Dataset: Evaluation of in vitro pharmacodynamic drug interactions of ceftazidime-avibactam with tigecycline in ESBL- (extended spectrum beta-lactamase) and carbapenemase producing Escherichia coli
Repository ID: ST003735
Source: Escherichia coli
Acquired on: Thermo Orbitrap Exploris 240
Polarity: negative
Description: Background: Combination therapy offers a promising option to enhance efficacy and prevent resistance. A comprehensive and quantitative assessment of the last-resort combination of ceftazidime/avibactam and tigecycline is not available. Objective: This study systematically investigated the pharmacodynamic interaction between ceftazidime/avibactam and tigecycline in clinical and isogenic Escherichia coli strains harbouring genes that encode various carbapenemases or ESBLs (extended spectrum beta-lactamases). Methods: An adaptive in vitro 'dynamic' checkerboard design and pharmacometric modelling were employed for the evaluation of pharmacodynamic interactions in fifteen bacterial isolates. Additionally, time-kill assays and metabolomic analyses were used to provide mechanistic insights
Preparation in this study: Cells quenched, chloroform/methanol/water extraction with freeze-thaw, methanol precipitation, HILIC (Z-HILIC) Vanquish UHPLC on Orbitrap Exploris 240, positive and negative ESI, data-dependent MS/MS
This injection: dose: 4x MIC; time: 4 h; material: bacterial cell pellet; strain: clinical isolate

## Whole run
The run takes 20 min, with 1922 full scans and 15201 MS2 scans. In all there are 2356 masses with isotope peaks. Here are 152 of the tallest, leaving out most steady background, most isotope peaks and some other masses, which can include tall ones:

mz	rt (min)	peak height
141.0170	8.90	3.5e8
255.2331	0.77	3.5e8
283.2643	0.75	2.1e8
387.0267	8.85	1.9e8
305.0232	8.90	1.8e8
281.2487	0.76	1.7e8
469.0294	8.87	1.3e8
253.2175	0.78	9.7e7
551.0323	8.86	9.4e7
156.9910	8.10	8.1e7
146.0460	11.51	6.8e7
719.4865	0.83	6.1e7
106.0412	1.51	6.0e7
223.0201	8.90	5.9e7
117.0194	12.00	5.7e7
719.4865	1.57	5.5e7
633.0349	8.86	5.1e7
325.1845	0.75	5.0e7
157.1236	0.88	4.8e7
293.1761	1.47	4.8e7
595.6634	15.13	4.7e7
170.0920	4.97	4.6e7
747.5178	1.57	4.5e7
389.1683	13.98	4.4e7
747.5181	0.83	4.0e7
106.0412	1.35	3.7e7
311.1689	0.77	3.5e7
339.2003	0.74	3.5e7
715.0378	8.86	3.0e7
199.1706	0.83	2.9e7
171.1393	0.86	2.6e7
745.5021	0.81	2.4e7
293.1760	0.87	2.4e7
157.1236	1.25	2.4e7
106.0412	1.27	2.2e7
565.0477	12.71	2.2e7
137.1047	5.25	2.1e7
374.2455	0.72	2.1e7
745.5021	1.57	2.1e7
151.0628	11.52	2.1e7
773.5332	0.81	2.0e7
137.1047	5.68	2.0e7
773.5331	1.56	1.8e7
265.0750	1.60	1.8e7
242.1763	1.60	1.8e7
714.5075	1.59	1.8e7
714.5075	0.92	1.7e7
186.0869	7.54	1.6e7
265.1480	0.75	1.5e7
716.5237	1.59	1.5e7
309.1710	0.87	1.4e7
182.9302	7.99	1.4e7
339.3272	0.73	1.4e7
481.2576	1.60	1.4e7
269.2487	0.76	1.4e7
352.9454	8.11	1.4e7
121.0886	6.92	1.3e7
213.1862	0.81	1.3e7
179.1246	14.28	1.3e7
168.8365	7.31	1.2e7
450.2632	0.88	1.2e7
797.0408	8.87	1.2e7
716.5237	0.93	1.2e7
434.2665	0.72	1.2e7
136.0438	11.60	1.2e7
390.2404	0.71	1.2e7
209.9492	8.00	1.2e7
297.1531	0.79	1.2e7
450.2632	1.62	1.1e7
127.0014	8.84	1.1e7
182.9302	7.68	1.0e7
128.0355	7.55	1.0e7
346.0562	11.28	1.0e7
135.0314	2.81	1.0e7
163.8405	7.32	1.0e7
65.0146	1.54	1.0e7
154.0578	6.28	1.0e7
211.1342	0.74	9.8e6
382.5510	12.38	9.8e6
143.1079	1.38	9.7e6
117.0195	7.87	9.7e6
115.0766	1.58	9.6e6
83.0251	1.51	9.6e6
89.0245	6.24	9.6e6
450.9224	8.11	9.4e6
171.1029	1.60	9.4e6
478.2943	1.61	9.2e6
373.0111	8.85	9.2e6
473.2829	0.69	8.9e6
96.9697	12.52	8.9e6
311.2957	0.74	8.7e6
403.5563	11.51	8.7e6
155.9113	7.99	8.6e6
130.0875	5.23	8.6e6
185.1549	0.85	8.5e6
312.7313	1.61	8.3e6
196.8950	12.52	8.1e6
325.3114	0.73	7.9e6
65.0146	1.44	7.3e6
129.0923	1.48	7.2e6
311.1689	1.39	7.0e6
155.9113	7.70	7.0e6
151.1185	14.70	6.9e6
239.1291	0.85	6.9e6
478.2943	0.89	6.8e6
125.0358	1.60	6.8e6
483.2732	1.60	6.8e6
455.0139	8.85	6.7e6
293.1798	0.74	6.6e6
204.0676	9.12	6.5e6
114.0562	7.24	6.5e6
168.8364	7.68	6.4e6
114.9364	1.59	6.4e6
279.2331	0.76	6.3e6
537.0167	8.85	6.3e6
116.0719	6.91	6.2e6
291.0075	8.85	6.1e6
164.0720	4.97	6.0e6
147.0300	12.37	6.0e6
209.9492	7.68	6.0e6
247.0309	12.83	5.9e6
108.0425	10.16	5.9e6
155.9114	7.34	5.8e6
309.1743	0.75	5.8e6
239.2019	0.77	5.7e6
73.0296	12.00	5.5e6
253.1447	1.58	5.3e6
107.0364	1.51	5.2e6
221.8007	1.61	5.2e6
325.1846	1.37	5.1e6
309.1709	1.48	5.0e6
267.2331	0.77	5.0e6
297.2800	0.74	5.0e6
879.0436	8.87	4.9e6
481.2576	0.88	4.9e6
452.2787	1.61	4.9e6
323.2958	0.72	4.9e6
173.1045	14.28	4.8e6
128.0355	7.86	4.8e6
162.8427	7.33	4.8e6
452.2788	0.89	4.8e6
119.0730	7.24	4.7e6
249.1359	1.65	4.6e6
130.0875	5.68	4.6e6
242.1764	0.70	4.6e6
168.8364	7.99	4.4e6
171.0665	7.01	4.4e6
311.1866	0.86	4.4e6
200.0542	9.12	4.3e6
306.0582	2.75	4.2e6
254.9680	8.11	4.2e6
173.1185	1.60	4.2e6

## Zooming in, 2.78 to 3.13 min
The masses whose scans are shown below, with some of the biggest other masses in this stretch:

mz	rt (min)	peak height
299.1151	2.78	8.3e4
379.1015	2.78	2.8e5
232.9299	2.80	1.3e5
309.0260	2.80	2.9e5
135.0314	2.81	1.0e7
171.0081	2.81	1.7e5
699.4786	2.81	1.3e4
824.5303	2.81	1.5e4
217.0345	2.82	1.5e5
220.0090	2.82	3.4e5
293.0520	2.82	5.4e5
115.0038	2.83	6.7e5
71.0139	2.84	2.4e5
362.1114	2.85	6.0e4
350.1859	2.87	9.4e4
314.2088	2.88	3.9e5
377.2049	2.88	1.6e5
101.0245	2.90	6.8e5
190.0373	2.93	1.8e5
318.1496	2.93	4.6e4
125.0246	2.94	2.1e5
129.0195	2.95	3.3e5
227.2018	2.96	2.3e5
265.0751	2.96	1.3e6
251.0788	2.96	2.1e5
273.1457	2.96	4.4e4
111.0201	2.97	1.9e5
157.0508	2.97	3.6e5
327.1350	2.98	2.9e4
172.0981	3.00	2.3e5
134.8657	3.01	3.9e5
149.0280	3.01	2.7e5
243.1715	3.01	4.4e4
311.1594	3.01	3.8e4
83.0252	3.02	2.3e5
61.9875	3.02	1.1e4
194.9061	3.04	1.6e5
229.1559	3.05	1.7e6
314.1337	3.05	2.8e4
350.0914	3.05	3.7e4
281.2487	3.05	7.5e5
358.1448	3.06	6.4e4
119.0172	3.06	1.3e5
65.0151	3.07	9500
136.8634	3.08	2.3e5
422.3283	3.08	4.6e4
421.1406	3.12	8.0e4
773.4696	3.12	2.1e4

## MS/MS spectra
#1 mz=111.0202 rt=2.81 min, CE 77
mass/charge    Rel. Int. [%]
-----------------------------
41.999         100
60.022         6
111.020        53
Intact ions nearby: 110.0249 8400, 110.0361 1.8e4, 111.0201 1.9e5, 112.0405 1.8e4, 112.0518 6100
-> The ion is C4H3N2O2-. A better scan would help confirm this. Confidence 0.98.
Assigned peaks:
  m/z 111.020 C4H3N2O2- (precursor)
  m/z 41.999 CNO-

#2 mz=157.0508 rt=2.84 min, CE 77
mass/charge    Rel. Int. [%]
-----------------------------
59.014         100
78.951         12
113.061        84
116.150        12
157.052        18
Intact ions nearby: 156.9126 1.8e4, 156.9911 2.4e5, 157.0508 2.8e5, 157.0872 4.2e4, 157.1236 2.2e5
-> Likely formula C7H10O4 ([M-H]-, ion C7H9O4-). Confidence 0.77. The spectrum may be mixed.
Candidates for C7H10O4 [M-H]-, with the chance of each:
  0.28 4-acetyloxy-2-methylbut-3-enoic acid, CC(=O)OC=CC(C)C(=O)O
  0.14 hept-2-enedioic acid, O=C(O)C=CCCCC(=O)O
  0.04 3-acetyloxy-2-methylidenebutanoic acid, C=C(C(=O)O)C(C)OC(C)=O (in silico)
  0.54 not listed
Assigned peaks:
  m/z 157.052 C7H9O4- (precursor)
  m/z 113.061 C6H9O2-
  m/z 59.014 C2H3O2-

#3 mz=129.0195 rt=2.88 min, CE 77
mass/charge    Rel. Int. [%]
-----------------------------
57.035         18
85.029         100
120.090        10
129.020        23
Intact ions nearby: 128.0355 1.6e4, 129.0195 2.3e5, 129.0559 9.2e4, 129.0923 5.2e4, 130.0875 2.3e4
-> Likely formula C5H6O4 ([M-H]-, ion C5H5O4-). Confidence 0.89.
Candidates for C5H6O4 [M-H]-, with the chance of each:
  0.26 2-(4-oxooxetan-2-yl)acetic acid, O=C(O)CC1CC(=O)O1
  0.08 3-acetyloxirane-2-carboxylic acid, CC(=O)C1OC1C(=O)O
  0.66 not listed
Assigned peaks:
  m/z 129.020 C5H5O4- (precursor)
  m/z 85.029 C4H5O2-
  m/z 57.035 C3H5O-

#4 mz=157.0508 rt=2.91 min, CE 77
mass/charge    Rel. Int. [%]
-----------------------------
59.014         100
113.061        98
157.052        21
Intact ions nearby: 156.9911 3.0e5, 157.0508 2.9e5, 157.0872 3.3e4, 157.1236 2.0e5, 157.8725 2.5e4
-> Likely formula C7H10O4 ([M-H]-, ion C7H9O4-). Confidence 0.85. The spectrum may be mixed.
Candidates for C7H10O4 [M-H]-, with the chance of each:
  0.06 hept-2-enedioic acid, O=C(O)C=CCCCC(=O)O
  0.04 2-ethylidenepentanedioic acid, CC=C(CCC(=O)O)C(=O)O
  0.90 not listed
Assigned peaks:
  m/z 157.052 C7H9O4- (precursor)
  m/z 113.061 C6H9O2-
  m/z 59.014 C2H3O2-

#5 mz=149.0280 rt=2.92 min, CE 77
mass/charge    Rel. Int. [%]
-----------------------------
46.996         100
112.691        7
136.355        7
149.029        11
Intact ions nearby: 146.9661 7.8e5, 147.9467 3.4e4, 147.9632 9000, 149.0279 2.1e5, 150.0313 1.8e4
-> Likely 2-hydroxy-4-(methylthio)butanoate, CSCCC(O)C(=O)O (C5H10O3S, [M-H]-). A better scan would help confirm this. Confidence 0.71.
Candidates for C5H10O3S [M-H]-, with the chance of each:
  0.71 2-hydroxy-4-(methylthio)butanoate, CSCCC(O)C(=O)O
  0.29 not listed
Assigned peaks:
  m/z 149.029 C5H9O3S- (precursor)
  m/z 46.996 CH3S-

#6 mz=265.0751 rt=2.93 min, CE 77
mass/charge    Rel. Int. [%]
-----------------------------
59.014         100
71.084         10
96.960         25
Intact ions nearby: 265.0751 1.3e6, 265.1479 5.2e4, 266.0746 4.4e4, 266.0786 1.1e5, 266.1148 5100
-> Best ion formula, uncertain: C10H17O6S-. Confidence 0.71.
Assigned peaks:
  m/z 96.960 HO4S-
  m/z 59.014 C2H3O2-

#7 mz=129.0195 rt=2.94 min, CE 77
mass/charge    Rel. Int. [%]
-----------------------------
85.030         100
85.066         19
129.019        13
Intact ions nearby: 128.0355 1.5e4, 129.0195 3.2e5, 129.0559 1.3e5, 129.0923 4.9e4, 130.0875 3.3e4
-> Likely formula C5H6O4 ([M-H]-, ion C5H5O4-). Confidence 0.82.
Candidates for C5H6O4 [M-H]-, with the chance of each:
  0.12 Itaconic acid, C=C(CC(=O)O)C(=O)O
  0.04 2-(4-oxooxetan-2-yl)acetic acid, O=C(O)CC1CC(=O)O1
  0.84 not listed
Assigned peaks:
  m/z 129.019 C5H5O4- (precursor)
  m/z 85.030 C4H5O2-

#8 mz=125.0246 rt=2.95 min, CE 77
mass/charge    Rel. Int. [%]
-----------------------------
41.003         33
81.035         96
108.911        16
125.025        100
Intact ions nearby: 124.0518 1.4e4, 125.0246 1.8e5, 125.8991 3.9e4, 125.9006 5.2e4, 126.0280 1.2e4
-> The ion is C6H5O3-. Confidence 1.00.
Assigned peaks:
  m/z 125.025 C6H5O3- (precursor)
  m/z 81.035 C5H5O-
  m/z 41.003 C2HO-

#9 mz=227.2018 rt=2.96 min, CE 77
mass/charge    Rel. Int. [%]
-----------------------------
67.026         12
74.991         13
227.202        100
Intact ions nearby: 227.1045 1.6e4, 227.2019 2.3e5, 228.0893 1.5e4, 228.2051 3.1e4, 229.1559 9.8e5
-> The ion is C14H27O2-. A better scan would help confirm this.

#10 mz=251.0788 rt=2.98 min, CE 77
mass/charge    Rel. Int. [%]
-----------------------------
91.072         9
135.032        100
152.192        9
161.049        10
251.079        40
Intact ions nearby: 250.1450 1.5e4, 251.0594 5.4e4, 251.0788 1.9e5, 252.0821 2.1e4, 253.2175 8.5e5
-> [M-H]- of C10H12N4O4; a weak lead is Deoxyinosine, O=c1[nH]cnc2c1ncn2C1CC(O)C(CO)O1 or something close to it. Confidence 0.62.
Candidates for C10H12N4O4 [M-H]-, with the chance of each:
  0.41 Deoxyinosine, O=c1[nH]cnc2c1ncn2C1CC(O)C(CO)O1
  0.07 O=c1[nH]cnc2c1ncn2C1OC(CO)CC1O
  0.06 O=c1[nH]cnc2c1ncn2C1COC(CO)C1O
  0.05 O=c1[nH]cnc2c1cnn2C1CC(O)C(CO)O1
  0.04 O=c1[nH]cnc2ncn(C3CC(O)C(CO)O3)c12
  0.37 not listed
Assigned peaks:
  m/z 251.079 C10H11N4O4- (precursor)
  m/z 161.049 C9H7NO2-•
  m/z 135.032 C5H3N4O-

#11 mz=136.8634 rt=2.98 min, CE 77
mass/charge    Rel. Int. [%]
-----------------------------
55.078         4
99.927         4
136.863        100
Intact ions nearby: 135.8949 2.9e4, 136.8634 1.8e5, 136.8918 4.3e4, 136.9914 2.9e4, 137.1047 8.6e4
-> Reads as inorganic or metal-containing ion. A better scan would help confirm this. Confidence 0.78.

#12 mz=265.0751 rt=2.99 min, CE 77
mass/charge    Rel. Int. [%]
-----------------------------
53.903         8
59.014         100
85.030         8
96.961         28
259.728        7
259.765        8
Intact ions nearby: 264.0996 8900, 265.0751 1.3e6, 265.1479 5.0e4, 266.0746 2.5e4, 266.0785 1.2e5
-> Likely formula C10H18O6S ([M-H]-, ion C10H17O6S-). A better scan would help confirm this. Confidence 0.73.
Assigned peaks:
  m/z 96.961 HO4S-
  m/z 85.030 C4H5O2-
  m/z 59.014 C2H3O2-

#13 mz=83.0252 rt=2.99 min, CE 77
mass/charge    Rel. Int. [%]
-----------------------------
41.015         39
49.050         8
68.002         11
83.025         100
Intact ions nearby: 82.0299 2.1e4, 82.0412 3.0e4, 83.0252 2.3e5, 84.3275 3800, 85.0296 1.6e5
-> Likely formula C3H4N2O ([M-H]-, ion C3H3N2O-). Confidence 0.82.
Candidates for C3H4N2O [M-H]-, with the chance of each:
  0.28 1,3-Dihydroimidazol-2-one, O=c1[nH]cc[nH]1
  0.05 Cyanoacetamide, N#CCC(N)=O
  0.03 methyl cyanomethanimidate, COC(=N)C#N
  0.64 not listed
Assigned peaks:
  m/z 83.025 C3H3N2O- (precursor)
  m/z 68.002 C2N2O-•

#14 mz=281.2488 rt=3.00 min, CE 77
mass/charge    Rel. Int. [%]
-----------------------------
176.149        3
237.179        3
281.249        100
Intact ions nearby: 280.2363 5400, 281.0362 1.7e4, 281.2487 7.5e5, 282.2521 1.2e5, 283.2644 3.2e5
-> The ion is C18H33O2-. A better scan would help confirm this.

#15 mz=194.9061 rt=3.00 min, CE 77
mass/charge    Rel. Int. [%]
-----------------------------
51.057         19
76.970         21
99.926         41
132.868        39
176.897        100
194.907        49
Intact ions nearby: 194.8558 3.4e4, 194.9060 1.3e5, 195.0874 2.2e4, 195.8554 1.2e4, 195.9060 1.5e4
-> Reads as inorganic or metal-containing ion. Confidence 0.80.

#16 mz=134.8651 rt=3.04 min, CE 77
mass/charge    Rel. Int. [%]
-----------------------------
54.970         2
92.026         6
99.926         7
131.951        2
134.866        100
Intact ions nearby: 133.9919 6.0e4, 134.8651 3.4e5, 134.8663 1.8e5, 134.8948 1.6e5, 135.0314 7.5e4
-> Reads as inorganic or metal-containing ion. Confidence 0.65. The spectrum may be mixed.

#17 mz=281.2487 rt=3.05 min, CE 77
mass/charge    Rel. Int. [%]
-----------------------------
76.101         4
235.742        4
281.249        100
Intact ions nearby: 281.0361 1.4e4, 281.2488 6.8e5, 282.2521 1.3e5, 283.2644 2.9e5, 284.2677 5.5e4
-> The ion is C18H33O2-. A better scan would help confirm this.

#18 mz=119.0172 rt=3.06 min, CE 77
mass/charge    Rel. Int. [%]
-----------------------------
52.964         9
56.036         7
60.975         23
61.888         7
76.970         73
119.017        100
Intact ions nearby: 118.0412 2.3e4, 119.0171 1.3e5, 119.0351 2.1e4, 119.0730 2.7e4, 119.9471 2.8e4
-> Reads as inorganic or metal-containing ion. Confidence 0.80.

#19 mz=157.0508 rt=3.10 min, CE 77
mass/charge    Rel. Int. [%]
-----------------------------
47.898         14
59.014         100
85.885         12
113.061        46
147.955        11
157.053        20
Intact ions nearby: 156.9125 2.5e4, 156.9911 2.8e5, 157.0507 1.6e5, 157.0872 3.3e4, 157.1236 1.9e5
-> Likely formula C7H10O4 ([M-H]-, ion C7H9O4-). Confidence 0.89. The spectrum may be mixed.
Candidates for C7H10O4 [M-H]-, with the chance of each:
  0.27 hept-2-enedioic acid, O=C(O)C=CCCCC(=O)O
  0.04 2-methylidenehexanedioic acid, C=C(CCCC(=O)O)C(=O)O
  0.03 2-methylhex-2-enedioic acid, CC(=CCCC(=O)O)C(=O)O (in silico)
  0.66 not listed
Assigned peaks:
  m/z 113.061 C6H9O2-
  m/z 59.014 C2H3O2-

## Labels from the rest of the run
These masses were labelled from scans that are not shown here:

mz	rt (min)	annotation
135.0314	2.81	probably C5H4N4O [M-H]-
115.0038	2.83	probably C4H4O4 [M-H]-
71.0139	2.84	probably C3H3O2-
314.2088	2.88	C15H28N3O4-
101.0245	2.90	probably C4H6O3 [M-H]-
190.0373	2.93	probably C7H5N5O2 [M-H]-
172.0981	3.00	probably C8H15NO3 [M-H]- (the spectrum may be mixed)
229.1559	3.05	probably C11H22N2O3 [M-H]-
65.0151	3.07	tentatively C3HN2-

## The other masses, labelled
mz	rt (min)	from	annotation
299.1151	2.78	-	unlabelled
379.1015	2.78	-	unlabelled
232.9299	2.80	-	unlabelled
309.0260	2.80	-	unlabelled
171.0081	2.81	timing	probably [M+Cl]- of the molecule that gives 135.0314 (C5H4N4O)
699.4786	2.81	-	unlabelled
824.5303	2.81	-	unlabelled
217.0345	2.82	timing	probably [M-H+CH3COONa]- of the molecule that gives 135.0314 (C5H4N4O)
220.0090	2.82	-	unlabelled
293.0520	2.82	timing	probably [2M+Na-2H]- of the molecule that gives 135.0314 (C5H4N4O)
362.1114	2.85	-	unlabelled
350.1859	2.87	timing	probably [M+Cl]- of the molecule that gives 314.2088 (C15H29N3O4)
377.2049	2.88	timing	probably [M+NO3]- of the molecule that gives 314.2088 (C15H29N3O4)
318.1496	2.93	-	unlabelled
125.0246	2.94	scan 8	C6H5O3-
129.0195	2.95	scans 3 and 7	probably C5H6O4 [M-H]-
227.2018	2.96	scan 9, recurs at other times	probably C14H27O2- (perhaps background, or a peak's tail)
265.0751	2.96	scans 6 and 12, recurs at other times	probably C10H18O6S [M-H]- (perhaps background, or a peak's tail)
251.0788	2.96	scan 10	tentatively Deoxyinosine or an isomer, C10H12N4O4 [M-H]-
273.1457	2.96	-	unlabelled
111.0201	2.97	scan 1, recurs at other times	probably C4H3N2O2- (perhaps background, or a peak's tail)
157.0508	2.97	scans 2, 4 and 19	probably C7H10O4 [M-H]- (the spectrum may be mixed)
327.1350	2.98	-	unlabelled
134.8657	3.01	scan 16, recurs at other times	probably an inorganic or metal-containing ion (perhaps background, or a peak's tail)
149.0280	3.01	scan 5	likely 2-hydroxy-4-(methylthio)butanoate, C5H10O3S [M-H]-
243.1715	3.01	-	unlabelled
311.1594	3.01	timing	probably [M-H+CH3COONa]- of the molecule that gives 229.1559 (C11H22N2O3)
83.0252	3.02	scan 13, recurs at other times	probably C3H4N2O [M-H]- (perhaps background, or a peak's tail)
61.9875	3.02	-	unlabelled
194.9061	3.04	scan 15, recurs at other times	probably an inorganic or metal-containing ion (perhaps background, or a peak's tail)
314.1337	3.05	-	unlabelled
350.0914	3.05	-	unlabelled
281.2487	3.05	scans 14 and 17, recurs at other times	probably C18H33O2- (perhaps background, or a peak's tail)
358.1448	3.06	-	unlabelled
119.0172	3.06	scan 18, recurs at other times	probably an inorganic or metal-containing ion (perhaps background, or a peak's tail)
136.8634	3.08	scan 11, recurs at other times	probably an inorganic or metal-containing ion (perhaps background, or a peak's tail)
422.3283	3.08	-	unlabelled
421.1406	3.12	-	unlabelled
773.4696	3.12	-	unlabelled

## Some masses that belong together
- At 2.81 min, 4 masses probably come from one molecule, C5H4N4O: 135.0314 [M-H]-, 171.0081 [M+Cl]-, 217.0345 [M-H+CH3COONa]- and 293.0520 [2M+Na-2H]-.
- At 2.88 min, 3 masses probably come from one molecule, C15H29N3O4: 314.2088 [M-H]-, 350.1859 [M+Cl]- and 377.2049 [M+NO3]-.
- At 3.05 min, 2 masses probably come from one molecule, C11H22N2O3: 229.1559 [M-H]- and 311.1594 [M-H+CH3COONa]-.